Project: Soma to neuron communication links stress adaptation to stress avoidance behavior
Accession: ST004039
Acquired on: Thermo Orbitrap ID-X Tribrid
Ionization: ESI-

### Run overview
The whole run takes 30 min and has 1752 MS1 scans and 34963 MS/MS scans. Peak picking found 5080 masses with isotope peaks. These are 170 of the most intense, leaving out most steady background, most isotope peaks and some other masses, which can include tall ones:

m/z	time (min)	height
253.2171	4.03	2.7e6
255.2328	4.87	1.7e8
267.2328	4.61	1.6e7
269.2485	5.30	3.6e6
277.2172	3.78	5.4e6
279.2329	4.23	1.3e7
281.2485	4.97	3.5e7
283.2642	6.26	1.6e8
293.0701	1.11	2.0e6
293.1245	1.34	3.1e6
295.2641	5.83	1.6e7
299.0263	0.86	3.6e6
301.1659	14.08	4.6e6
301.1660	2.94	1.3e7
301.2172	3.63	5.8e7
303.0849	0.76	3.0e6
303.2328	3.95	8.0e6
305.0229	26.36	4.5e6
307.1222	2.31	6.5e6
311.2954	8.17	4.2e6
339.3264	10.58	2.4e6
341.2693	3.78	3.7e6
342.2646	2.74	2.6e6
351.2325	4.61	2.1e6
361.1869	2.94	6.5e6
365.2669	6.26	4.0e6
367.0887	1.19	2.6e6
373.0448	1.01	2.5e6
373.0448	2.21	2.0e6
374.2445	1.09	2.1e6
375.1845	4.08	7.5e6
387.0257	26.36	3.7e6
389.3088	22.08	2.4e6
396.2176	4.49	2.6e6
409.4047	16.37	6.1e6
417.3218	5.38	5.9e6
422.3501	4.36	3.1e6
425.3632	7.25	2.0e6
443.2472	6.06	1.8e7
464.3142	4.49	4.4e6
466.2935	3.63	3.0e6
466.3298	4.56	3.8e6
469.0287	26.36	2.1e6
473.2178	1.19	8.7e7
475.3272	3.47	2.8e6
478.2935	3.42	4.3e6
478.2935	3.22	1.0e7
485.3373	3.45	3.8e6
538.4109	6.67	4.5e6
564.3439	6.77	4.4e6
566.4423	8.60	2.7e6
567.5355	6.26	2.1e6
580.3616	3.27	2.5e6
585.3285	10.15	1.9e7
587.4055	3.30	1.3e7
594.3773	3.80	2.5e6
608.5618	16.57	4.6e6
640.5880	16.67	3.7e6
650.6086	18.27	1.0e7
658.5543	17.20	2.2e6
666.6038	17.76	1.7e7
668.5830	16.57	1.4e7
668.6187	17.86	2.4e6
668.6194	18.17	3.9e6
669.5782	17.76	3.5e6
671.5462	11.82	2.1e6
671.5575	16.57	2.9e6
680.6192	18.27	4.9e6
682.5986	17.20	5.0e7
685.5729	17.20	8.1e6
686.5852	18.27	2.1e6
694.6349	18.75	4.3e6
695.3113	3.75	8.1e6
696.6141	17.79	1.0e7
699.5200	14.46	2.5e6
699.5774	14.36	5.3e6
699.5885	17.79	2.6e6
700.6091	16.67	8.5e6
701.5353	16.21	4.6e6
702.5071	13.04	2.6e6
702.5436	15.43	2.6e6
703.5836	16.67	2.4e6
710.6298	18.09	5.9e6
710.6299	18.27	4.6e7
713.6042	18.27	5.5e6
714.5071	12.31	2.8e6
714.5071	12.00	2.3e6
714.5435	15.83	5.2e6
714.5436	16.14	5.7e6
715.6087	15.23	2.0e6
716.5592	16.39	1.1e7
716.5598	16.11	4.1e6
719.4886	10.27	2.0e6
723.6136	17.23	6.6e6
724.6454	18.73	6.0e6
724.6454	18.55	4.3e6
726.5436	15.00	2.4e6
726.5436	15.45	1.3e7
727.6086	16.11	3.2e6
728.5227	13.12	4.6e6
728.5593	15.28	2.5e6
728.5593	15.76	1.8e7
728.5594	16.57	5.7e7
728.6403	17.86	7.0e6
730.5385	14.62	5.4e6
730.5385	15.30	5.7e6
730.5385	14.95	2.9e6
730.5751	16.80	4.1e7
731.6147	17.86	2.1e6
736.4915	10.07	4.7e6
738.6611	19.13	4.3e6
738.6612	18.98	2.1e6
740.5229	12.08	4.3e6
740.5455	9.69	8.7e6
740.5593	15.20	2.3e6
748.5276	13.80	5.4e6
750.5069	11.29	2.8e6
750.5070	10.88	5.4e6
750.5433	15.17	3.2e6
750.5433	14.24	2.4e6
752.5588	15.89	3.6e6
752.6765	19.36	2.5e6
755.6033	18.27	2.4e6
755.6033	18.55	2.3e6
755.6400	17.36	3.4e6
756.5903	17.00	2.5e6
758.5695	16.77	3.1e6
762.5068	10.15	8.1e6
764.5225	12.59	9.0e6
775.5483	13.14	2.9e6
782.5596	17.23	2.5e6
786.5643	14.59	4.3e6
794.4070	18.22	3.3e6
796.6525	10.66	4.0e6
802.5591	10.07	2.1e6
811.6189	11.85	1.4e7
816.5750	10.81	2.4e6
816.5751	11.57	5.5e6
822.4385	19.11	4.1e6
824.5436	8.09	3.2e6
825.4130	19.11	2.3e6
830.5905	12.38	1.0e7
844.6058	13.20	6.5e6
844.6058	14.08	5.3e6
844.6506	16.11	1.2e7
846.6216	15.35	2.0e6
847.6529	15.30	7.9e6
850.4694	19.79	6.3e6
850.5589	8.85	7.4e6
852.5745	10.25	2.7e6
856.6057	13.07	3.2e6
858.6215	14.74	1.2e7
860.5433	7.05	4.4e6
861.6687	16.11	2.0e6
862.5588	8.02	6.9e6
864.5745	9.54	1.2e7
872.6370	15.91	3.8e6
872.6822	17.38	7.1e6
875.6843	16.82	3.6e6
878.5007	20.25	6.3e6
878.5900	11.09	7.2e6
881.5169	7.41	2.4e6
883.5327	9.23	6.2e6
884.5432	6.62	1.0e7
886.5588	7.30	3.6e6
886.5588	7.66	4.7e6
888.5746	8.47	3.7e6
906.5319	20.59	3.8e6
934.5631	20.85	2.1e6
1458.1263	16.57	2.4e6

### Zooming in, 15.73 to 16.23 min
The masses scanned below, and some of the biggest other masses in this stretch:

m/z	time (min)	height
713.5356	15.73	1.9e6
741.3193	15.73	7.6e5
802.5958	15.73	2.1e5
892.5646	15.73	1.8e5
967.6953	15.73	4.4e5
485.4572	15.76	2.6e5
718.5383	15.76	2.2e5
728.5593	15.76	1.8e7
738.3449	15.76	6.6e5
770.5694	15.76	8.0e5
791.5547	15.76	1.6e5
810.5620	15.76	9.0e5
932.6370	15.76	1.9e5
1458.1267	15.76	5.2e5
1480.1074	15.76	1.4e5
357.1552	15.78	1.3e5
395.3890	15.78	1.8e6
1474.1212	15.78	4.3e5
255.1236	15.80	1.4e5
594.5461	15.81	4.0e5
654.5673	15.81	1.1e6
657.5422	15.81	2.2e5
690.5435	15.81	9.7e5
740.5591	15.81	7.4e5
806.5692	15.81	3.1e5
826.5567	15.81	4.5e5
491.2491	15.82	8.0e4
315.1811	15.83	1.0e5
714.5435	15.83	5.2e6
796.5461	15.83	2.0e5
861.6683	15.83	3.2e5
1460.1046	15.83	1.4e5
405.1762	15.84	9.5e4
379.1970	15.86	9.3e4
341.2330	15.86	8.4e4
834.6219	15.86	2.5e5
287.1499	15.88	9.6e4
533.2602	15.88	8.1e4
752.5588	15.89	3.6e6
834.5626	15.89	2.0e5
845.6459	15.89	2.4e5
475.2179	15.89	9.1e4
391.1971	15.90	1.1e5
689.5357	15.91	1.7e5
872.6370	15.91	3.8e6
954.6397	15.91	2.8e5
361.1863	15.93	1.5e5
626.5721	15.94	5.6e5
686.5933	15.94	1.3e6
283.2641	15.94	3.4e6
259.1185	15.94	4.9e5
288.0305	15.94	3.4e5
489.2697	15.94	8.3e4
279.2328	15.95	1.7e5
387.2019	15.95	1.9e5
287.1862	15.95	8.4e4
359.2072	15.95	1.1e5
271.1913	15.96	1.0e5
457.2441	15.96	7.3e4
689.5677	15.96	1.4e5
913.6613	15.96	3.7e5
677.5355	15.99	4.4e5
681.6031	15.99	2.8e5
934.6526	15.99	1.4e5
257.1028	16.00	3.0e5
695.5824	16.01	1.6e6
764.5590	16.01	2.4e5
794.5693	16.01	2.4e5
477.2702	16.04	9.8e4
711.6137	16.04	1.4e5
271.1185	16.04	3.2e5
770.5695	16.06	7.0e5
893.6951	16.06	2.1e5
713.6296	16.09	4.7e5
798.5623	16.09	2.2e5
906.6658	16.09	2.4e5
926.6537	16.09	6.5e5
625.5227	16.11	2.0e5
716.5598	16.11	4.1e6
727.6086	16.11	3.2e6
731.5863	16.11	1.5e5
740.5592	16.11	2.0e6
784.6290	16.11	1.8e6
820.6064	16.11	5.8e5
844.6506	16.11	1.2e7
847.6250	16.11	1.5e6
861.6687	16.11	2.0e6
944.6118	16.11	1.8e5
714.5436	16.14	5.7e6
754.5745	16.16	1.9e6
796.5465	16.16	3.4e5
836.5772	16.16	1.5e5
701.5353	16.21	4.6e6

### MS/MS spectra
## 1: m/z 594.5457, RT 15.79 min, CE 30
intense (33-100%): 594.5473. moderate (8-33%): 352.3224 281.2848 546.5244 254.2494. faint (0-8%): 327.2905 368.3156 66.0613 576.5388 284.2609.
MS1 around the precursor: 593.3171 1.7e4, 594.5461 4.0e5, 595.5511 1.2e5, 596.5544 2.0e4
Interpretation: Lipid Cer 37:1;O3 (C37H73NO4, [M-H]-); chains and positions are not fixed.
Peak formulas, by exact mass:
- 254.2494 = C16H32NO-
- 281.2848 = C19H37O-
- 327.2905 = C20H39O3-
- 352.3224 = C22H42NO2-
- 546.5244 = C36H68NO2- (loss of CH4O2)
- 594.5473 = precursor

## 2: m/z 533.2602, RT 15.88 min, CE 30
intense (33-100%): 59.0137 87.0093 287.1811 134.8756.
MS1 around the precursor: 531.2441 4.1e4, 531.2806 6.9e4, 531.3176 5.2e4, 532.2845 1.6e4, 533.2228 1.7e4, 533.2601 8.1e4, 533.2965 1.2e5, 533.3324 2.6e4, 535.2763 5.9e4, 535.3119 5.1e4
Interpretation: Ion formula probably C25H41O12-. Another ion of the same compound would help confirm this. The spectrum may be mixed.
Peak formulas, by exact mass:
- 59.0137 = C2H3O2-
- 87.0093 = C3H3O3-
- 287.1811 = C22H23-

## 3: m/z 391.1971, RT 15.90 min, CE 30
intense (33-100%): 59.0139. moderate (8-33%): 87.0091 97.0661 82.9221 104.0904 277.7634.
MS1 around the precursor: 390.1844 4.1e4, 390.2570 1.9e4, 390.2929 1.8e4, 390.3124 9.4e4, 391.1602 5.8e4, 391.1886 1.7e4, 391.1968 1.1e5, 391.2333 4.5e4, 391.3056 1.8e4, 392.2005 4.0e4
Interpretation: Composition C18H31O9-; not identified further.
Peak formulas, by exact mass:
- 59.0139 = C2H3O2-
- 87.0091 = C3H3O3-
- 97.0661 = C6H9O-

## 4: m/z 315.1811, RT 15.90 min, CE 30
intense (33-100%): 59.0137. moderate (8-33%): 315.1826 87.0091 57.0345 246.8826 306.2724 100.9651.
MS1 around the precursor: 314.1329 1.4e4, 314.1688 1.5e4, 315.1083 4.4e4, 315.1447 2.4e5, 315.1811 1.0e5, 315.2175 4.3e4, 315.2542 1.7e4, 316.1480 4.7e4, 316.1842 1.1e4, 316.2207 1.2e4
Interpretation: Composition C16H27O6-; not identified further.
Peak formulas, by exact mass:
- 57.0345 = C3H5O-
- 59.0137 = C2H3O2-
- 87.0091 = C3H3O3-
- 315.1826 = precursor

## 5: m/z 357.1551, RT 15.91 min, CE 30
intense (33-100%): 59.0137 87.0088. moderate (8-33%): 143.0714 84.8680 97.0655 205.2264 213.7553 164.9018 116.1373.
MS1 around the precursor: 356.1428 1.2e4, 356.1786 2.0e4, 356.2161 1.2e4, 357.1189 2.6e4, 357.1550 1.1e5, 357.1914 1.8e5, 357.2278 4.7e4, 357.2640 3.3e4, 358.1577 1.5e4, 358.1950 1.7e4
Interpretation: Composition C17H25O8-; not identified further.
Peak formulas, by exact mass:
- 59.0137 = C2H3O2-
- 87.0088 = C3H3O3-
- 97.0655 = C6H9O-
- 143.0714 = C7H11O3-

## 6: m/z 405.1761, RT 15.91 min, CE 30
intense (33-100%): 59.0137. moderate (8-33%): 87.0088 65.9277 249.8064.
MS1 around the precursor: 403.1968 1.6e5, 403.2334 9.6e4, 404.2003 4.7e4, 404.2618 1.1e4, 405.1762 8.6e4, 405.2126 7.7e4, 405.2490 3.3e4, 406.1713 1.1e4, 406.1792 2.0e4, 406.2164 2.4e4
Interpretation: Composition C18H29O10-; not identified further.
Peak formulas, by exact mass:
- 59.0137 = C2H3O2-
- 87.0088 = C3H3O3-

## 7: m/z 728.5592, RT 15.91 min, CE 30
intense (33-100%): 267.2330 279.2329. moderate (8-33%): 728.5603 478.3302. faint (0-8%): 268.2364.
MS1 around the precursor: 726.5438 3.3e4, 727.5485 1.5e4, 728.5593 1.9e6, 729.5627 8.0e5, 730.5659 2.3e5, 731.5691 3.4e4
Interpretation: Composition C41H79NO7P-; not identified further.
Peak formulas, by exact mass:
- 267.2330 = C17H31O2-
- 279.2329 = C18H31O2-
- 478.3302 = C24H49NO6P-
- 728.5603 = precursor

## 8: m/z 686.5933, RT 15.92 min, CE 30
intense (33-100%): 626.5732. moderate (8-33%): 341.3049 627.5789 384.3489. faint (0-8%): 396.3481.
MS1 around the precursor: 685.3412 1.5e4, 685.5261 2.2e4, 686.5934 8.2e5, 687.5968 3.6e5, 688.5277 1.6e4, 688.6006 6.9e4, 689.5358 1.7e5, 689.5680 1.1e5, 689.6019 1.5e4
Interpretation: Likely formula C38H77NO5 ([M+CH3COO]-, ion C40H80NO7-). Class: Sphingolipids.
Peak formulas, by exact mass:
- 384.3489 = C23H46NO3-
- 396.3481 = C24H46NO3-
- 626.5732 = C38H76NO5- (loss of C2H4O2)

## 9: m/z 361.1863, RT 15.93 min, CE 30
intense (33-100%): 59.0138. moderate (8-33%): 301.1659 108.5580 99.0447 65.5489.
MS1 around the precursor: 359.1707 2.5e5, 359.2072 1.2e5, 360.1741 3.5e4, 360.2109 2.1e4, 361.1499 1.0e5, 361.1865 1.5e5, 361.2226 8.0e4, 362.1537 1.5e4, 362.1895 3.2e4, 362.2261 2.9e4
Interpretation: Composition C17H29O8-; not identified further. The spectrum may be mixed.
Peak formulas, by exact mass:
- 59.0138 = C2H3O2-
- 99.0447 = C5H7O2-
- 301.1659 = C15H25O6- (loss of C2H4O2)

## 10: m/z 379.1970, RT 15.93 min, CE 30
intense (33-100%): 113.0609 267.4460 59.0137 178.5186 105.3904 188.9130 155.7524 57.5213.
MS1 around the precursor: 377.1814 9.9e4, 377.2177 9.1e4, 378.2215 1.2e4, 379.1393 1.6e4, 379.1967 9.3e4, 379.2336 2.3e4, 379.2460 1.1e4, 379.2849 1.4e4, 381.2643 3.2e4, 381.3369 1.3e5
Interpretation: Ion formula probably C17H31O9-. Some main peaks are unassigned, so the spectrum may be mixed.

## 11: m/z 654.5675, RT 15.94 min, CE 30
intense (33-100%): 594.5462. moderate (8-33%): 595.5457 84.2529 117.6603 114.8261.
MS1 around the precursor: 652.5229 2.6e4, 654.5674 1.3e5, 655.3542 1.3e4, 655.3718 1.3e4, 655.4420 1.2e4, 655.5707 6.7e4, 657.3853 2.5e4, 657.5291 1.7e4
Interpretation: Composition C39H76NO6-; not identified further.
Peak formulas, by exact mass:
- 594.5462 = C37H72NO4- (loss of C2H4O2)

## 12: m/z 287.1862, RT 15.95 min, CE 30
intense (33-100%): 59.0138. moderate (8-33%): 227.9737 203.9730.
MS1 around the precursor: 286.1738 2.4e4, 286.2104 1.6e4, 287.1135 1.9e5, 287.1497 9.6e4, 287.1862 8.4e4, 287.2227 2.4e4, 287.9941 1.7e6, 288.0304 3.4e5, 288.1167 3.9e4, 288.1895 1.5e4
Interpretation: Ion formula probably C15H27O5-. Another ion of the same compound would help confirm this. The spectrum may be mixed.
Peak formulas, by exact mass:
- 59.0138 = C2H3O2-

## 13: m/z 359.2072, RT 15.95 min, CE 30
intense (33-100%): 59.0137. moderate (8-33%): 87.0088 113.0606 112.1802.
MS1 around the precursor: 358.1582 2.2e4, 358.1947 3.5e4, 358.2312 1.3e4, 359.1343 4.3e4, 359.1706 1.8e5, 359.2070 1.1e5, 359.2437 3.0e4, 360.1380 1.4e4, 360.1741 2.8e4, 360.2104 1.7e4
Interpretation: Composition C18H31O7-; not identified further. The spectrum may be mixed.
Peak formulas, by exact mass:
- 59.0137 = C2H3O2-
- 87.0088 = C3H3O3-
- 113.0606 = C6H9O2-

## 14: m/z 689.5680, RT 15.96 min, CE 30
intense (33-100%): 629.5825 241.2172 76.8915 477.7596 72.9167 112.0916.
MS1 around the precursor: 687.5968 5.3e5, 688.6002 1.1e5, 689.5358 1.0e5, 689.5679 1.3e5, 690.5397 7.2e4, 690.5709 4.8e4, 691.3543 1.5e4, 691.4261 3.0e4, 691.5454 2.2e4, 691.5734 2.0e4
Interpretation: Comes out with scan 8, and the two masses fit one molecule, C38H77NO5, as [M+CH3COO]- there and [M+NO3]- here. Going by this scan only: Likely inorganic or metal-containing ion.

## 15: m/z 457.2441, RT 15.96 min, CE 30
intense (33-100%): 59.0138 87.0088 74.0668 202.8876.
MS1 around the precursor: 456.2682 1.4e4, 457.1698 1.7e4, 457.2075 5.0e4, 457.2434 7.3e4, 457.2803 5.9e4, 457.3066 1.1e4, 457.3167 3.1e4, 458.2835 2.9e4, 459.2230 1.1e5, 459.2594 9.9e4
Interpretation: Ion formula probably C23H37O9-. Another ion of the same compound would help confirm this. The spectrum may be mixed.
Peak formulas, by exact mass:
- 59.0138 = C2H3O2-
- 87.0088 = C3H3O3-

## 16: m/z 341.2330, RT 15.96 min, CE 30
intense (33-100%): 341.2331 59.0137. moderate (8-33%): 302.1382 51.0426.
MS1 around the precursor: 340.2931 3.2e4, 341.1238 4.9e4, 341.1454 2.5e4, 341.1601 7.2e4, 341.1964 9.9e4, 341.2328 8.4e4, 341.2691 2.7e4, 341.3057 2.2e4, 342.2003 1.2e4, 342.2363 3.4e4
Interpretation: Ion formula probably C19H33O5-. The spectrum may be mixed.

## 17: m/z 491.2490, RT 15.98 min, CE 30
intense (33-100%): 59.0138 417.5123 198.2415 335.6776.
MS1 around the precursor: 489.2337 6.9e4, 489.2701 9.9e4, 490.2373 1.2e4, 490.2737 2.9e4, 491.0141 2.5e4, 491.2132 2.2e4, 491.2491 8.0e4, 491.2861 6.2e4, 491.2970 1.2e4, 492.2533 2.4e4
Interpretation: Ion formula probably C23H39O11-. A better scan would help confirm this. Some main peaks are unassigned, so the spectrum may be mixed. The spectrum may be mixed.

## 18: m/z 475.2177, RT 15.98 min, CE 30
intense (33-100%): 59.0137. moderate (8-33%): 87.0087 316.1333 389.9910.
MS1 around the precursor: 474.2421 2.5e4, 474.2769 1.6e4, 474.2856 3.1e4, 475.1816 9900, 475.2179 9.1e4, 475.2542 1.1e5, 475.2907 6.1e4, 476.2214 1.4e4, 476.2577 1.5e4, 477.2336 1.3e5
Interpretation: Ion formula probably C22H35O11-. Another ion of the same compound would help confirm this. The spectrum may be mixed.
Peak formulas, by exact mass:
- 59.0137 = C2H3O2-
- 87.0087 = C3H3O3-

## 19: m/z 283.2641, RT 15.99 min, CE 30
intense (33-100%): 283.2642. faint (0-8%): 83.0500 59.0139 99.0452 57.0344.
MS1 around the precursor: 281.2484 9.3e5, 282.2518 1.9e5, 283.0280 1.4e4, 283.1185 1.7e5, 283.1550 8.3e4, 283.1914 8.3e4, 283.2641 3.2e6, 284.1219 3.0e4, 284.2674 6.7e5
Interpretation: Likely formula C18H36O2 ([M-H]-, ion C18H35O2-).
Peak formulas, by exact mass:
- 57.0344 = C3H5O-
- 59.0139 = C2H3O2-
- 83.0500 = C5H7O-
- 99.0452 = C5H7O2- (loss of C13H28)
- 283.2642 = precursor

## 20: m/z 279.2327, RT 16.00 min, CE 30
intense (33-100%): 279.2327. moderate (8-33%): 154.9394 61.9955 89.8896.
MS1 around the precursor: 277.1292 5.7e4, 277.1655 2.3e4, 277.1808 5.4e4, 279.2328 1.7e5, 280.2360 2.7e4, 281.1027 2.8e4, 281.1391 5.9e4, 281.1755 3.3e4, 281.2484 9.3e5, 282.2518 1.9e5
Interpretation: Composition C18H31O2-; not identified further. May be an in-source fragment.

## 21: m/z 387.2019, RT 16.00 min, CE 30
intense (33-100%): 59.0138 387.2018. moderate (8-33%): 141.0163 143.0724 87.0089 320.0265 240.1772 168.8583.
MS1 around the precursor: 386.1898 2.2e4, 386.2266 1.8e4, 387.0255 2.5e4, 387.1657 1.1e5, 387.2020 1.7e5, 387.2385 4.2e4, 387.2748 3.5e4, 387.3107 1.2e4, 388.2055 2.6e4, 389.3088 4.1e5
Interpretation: Composition C19H31O8-; not identified further. A better scan would help confirm this. The spectrum may be mixed.
Peak formulas, by exact mass:
- 59.0138 = C2H3O2-
- 87.0089 = C3H3O3-
- 387.2018 = precursor

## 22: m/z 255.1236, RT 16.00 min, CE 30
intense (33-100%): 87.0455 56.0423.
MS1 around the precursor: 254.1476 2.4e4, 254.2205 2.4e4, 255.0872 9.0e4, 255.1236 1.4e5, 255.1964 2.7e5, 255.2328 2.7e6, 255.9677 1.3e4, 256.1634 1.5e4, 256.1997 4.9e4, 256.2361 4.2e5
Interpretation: Composition C13H19O5-; not identified further. A better scan would help confirm this. The spectrum may be mixed.
Peak formulas, by exact mass:
- 87.0455 = C4H7O2- (loss of C9H12O3)

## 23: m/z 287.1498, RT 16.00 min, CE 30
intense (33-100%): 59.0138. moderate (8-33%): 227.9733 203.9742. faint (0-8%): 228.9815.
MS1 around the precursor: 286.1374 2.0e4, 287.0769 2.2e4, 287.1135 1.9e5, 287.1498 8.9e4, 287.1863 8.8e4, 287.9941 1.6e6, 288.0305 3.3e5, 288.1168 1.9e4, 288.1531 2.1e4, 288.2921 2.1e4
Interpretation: Ion formula probably C14H23O6-. The spectrum may be mixed.
Peak formulas, by exact mass:
- 59.0138 = C2H3O2-

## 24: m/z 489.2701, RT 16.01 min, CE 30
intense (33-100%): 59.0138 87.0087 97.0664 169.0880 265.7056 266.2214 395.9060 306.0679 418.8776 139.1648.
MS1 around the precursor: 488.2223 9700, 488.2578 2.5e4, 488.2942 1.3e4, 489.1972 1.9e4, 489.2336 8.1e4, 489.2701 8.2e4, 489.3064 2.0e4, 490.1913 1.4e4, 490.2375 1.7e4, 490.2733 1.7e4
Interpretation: Ion formula probably C24H41O10-. A better scan would help confirm this. The spectrum may be mixed.
Peak formulas, by exact mass:
- 59.0138 = C2H3O2-
- 87.0087 = C3H3O3-
- 97.0664 = C6H9O-
- 169.0880 = C9H13O3-

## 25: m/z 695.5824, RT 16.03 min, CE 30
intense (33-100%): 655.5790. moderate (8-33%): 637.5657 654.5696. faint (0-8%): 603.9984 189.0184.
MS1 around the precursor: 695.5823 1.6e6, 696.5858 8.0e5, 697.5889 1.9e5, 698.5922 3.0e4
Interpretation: Composition C42H79O7-; not identified further. A better scan would help confirm this. Some main peaks are unassigned, so the spectrum may be mixed.

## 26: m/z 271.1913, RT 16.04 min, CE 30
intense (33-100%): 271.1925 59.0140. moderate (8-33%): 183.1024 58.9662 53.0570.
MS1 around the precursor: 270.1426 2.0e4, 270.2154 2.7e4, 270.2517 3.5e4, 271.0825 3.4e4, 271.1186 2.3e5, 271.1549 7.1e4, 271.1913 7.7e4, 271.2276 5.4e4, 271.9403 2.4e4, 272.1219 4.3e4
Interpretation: Ion formula probably C15H27O4-. The spectrum may be mixed.
Peak formulas, by exact mass:
- 59.0140 = C2H3O2-
- 183.1024 = C10H15O3- (loss of C5H12O)
- 271.1925 = precursor

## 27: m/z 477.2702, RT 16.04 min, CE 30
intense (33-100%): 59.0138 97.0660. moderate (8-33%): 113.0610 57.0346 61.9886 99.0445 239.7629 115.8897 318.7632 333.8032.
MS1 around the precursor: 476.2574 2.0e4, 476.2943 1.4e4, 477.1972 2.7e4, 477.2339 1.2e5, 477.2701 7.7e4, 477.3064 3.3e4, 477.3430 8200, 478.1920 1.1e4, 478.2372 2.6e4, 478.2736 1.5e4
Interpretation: Ion formula probably C23H41O10-. Another ion of the same compound would help confirm this. The spectrum may be mixed.
Peak formulas, by exact mass:
- 57.0346 = C3H5O-
- 59.0138 = C2H3O2-
- 97.0660 = C6H9O-
- 99.0445 = C5H7O2-
- 113.0610 = C6H9O2-

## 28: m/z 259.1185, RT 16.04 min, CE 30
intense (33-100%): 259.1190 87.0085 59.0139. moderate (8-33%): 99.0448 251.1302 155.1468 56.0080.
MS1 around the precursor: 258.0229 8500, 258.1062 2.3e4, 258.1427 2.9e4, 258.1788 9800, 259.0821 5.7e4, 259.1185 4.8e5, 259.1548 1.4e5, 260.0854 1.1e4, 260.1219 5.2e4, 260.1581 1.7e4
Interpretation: Likely formula C11H18O4 ([M+HCOO]-, ion C12H19O6-).
Peak formulas, by exact mass:
- 59.0139 = C2H3O2-
- 87.0085 = C3H3O3- (loss of C9H16O3)
- 99.0448 = C5H7O2- (loss of C7H12O4)
- 259.1190 = precursor

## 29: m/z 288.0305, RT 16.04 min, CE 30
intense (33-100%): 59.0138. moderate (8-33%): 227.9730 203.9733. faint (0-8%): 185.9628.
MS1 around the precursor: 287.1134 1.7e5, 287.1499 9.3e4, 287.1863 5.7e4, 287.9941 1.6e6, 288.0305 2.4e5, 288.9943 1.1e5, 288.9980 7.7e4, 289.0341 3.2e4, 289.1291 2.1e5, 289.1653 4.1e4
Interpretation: Candidate ion formulas, none certain: C11H12Cl2N3O2-, score 0.09. The spectrum may be mixed.

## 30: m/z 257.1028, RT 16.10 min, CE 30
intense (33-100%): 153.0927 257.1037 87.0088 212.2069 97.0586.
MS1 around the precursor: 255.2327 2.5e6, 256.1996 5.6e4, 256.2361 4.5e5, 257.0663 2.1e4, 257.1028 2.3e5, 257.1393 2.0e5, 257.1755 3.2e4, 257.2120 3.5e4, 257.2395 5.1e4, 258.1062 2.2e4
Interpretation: Composition C12H17O6-; not identified further.
Peak formulas, by exact mass:
- 87.0088 = C3H3O3- (loss of C9H14O3)
- 153.0927 = C9H13O2- (loss of C3H4O4)
- 257.1037 = precursor

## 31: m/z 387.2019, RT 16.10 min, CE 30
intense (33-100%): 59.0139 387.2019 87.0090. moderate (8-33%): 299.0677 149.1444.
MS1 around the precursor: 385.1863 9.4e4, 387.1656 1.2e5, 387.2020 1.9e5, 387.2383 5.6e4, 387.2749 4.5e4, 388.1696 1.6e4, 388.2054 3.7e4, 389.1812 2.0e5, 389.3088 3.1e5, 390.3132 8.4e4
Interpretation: Composition C19H31O8-; not identified further.
Peak formulas, by exact mass:
- 59.0139 = C2H3O2-
- 87.0090 = C3H3O3-
- 387.2019 = precursor

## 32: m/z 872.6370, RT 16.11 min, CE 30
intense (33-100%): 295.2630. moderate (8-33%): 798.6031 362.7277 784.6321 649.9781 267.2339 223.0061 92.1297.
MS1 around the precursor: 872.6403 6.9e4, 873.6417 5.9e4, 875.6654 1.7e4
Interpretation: Lipid: PC 19:1_19:1 (C46H88NO8P, [M+CH3COO]-).
Peak formulas, by exact mass:
- 267.2339 = C17H31O2-
- 798.6031 = C45H85NO8P- (loss of C3H6O2)

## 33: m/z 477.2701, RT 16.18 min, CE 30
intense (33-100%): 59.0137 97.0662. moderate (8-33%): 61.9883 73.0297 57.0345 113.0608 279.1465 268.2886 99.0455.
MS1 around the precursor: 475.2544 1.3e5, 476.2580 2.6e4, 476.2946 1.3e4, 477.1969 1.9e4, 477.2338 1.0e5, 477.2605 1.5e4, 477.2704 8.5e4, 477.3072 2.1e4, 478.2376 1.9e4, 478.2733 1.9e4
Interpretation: Ion formula probably C23H41O10-. Another ion of the same compound would help confirm this. The spectrum may be mixed.
Peak formulas, by exact mass:
- 57.0345 = C3H5O-
- 59.0137 = C2H3O2-
- 73.0297 = C3H5O2-
- 97.0662 = C6H9O-
- 99.0455 = C5H7O2-
- 113.0608 = C6H9O2-

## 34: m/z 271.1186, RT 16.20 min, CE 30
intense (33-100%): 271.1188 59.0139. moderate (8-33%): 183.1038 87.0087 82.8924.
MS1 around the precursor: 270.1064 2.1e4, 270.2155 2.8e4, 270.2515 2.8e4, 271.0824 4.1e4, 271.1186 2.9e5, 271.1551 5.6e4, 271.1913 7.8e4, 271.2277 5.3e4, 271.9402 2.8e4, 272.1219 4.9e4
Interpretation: Composition C13H19O6-; not identified further. A better scan would help confirm this.
Peak formulas, by exact mass:
- 59.0139 = C2H3O2-
- 87.0087 = C3H3O3- (loss of C10H16O3)
- 271.1188 = precursor

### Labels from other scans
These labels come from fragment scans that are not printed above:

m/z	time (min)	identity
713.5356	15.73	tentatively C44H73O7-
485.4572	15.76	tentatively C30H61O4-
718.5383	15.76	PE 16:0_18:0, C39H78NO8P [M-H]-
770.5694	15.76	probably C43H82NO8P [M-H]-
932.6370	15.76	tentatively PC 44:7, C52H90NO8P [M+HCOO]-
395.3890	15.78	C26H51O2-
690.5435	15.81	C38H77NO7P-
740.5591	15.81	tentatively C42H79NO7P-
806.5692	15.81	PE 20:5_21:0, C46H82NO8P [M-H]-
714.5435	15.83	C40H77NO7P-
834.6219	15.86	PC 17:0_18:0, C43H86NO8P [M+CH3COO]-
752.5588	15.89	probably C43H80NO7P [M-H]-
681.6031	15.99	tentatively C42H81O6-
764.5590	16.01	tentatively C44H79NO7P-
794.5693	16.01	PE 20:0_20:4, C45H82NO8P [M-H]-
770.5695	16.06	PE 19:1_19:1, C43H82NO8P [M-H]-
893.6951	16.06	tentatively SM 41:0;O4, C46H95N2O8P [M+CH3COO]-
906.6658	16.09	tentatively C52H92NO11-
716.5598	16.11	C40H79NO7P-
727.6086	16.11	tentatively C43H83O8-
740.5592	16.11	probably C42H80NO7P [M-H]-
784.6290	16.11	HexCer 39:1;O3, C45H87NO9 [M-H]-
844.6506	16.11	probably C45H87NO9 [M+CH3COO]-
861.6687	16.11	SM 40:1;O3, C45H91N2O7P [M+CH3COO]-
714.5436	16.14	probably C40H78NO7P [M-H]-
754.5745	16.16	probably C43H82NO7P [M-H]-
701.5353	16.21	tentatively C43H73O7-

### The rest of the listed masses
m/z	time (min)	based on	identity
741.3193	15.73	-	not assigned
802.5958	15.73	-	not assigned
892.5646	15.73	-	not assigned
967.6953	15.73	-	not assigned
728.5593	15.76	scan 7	C41H79NO7P-, which with 791.5547, 810.5620, 1458.1267 and 1480.1074 fits [M-H]- of C41H80NO7P
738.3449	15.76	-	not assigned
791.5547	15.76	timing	probably [M+NO3]- of the molecule that gives 728.5593 (C41H80NO7P)
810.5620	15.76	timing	probably [M-H+CH3COONa]- of the molecule that gives 728.5593 (C41H80NO7P)
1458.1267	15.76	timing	probably [2M-H]- of the molecule that gives 728.5593 (C41H80NO7P)
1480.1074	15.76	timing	probably [2M+Na-2H]- of the molecule that gives 728.5593 (C41H80NO7P)
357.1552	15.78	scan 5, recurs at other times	C17H25O8- (perhaps background, or a peak's tail)
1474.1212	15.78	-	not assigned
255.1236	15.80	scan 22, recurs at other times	probably C13H19O5- (the spectrum may be mixed) (perhaps background, or a peak's tail)
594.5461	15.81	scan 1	Cer 37:1;O3, C37H73NO4 [M-H]-
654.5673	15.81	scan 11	C39H76NO6-
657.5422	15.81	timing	probably [M+NO3]- of the molecule that gives 594.5461 (Cer 37:1;O3)
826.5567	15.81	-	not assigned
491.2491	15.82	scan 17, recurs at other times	tentatively C23H39O11- (the spectrum may be mixed) (perhaps background, or a peak's tail)
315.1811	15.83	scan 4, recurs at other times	C16H27O6- (perhaps background, or a peak's tail)
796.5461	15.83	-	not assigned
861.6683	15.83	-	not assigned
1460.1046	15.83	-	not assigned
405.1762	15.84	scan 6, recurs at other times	C18H29O10- (perhaps background, or a peak's tail)
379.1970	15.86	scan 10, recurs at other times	tentatively C17H31O9- (the spectrum may be mixed) (perhaps background, or a peak's tail)
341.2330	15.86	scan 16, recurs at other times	tentatively C19H33O5- (the spectrum may be mixed) (perhaps background, or a peak's tail)
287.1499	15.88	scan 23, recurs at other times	tentatively C14H23O6- (the spectrum may be mixed) (perhaps background, or a peak's tail)
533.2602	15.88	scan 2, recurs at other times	tentatively C25H41O12- (the spectrum may be mixed) (perhaps background, or a peak's tail)
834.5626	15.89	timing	probably [M-H+CH3COONa]- of the molecule that gives 752.5588 (C43H80NO7P)
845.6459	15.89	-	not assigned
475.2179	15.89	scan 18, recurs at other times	tentatively C22H35O11- (the spectrum may be mixed) (perhaps background, or a peak's tail)
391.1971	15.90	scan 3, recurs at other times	C18H31O9- (perhaps background, or a peak's tail)
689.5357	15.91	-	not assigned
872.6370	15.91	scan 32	PC 19:1_19:1, C46H88NO8P [M+CH3COO]-
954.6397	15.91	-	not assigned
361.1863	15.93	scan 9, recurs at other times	C17H29O8- (the spectrum may be mixed) (perhaps background, or a peak's tail)
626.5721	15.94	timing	probably [M-H]- of the molecule that gives 686.5933 (C38H77NO5)
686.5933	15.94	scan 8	probably C38H77NO5 [M+CH3COO]-
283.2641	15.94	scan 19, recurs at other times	probably C18H36O2 [M-H]- (perhaps background, or a peak's tail)
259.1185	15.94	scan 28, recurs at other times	probably C11H18O4 [M+HCOO]- (perhaps background, or a peak's tail)
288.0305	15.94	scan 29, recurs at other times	not assigned (perhaps background, or a peak's tail)
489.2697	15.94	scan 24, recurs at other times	tentatively C24H41O10- (the spectrum may be mixed) (perhaps background, or a peak's tail)
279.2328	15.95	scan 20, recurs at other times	probably C18H31O2- (perhaps background, or a peak's tail)
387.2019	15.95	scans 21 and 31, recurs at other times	probably C19H31O8- (the spectrum may be mixed) (perhaps background, or a peak's tail)
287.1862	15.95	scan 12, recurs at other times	tentatively C15H27O5- (the spectrum may be mixed) (perhaps background, or a peak's tail)
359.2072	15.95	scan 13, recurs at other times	C18H31O7- (the spectrum may be mixed) (perhaps background, or a peak's tail)
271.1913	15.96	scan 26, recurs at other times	tentatively C15H27O4- (the spectrum may be mixed) (perhaps background, or a peak's tail)
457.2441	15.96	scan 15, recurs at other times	tentatively C23H37O9- (the spectrum may be mixed) (perhaps background, or a peak's tail)
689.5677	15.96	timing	probably [M+NO3]- of the molecule that gives 686.5933 (C38H77NO5)
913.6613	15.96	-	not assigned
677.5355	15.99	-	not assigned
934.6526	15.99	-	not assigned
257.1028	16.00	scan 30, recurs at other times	C12H17O6- (perhaps background, or a peak's tail)
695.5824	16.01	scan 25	probably C42H79O7- (the spectrum may be mixed)
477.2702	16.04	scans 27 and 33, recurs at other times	tentatively C23H41O10- (the spectrum may be mixed) (perhaps background, or a peak's tail)
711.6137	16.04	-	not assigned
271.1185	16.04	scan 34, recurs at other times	probably C13H19O6- (perhaps background, or a peak's tail)
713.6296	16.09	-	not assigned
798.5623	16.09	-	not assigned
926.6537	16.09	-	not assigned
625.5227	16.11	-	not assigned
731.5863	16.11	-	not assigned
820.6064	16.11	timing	probably [M+Cl]- of the molecule that gives 784.6290 (HexCer 39:1;O3)
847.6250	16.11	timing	probably [M+NO3]- of the molecule that gives 784.6290 (HexCer 39:1;O3)
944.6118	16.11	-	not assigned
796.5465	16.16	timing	probably [M-H+CH3COONa]- of the molecule that gives 714.5436 (C40H78NO7P)
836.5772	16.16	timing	probably [M-H+CH3COONa]- of the molecule that gives 754.5745 (C43H82NO7P)

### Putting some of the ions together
- At 15.76 min, 5 masses probably come from one molecule, C41H80NO7P: 728.5593 [M-H]-, 791.5547 [M+NO3]-, 810.5620 [M-H+CH3COONa]-, 1458.1267 [2M-H]- and 1480.1074 [2M+Na-2H]-.
- At 15.81 min, 2 masses probably come from one molecule, Cer 37:1;O3 (C37H73NO4): 594.5461 [M-H]- and 657.5422 [M+NO3]-.
- At 15.89 min, 2 masses probably come from one molecule, C43H80NO7P: 752.5588 [M-H]- and 834.5626 [M-H+CH3COONa]-.
- At 15.94 min, 3 masses probably come from one molecule, C38H77NO5: 686.5933 [M+CH3COO]-, 626.5721 [M-H]- and 689.5677 [M+NO3]-.
- At 16.11 min, 3 masses probably come from one molecule, HexCer 39:1;O3 (C45H87NO9): 784.6290 [M-H]-, 820.6064 [M+Cl]- and 847.6250 [M+NO3]-.
- At 16.14 min, 2 masses probably come from one molecule, C40H78NO7P: 714.5436 [M-H]- and 796.5465 [M-H+CH3COONa]-.
- At 16.16 min, 2 masses probably come from one molecule, C43H82NO7P: 754.5745 [M-H]- and 836.5772 [M-H+CH3COONa]-.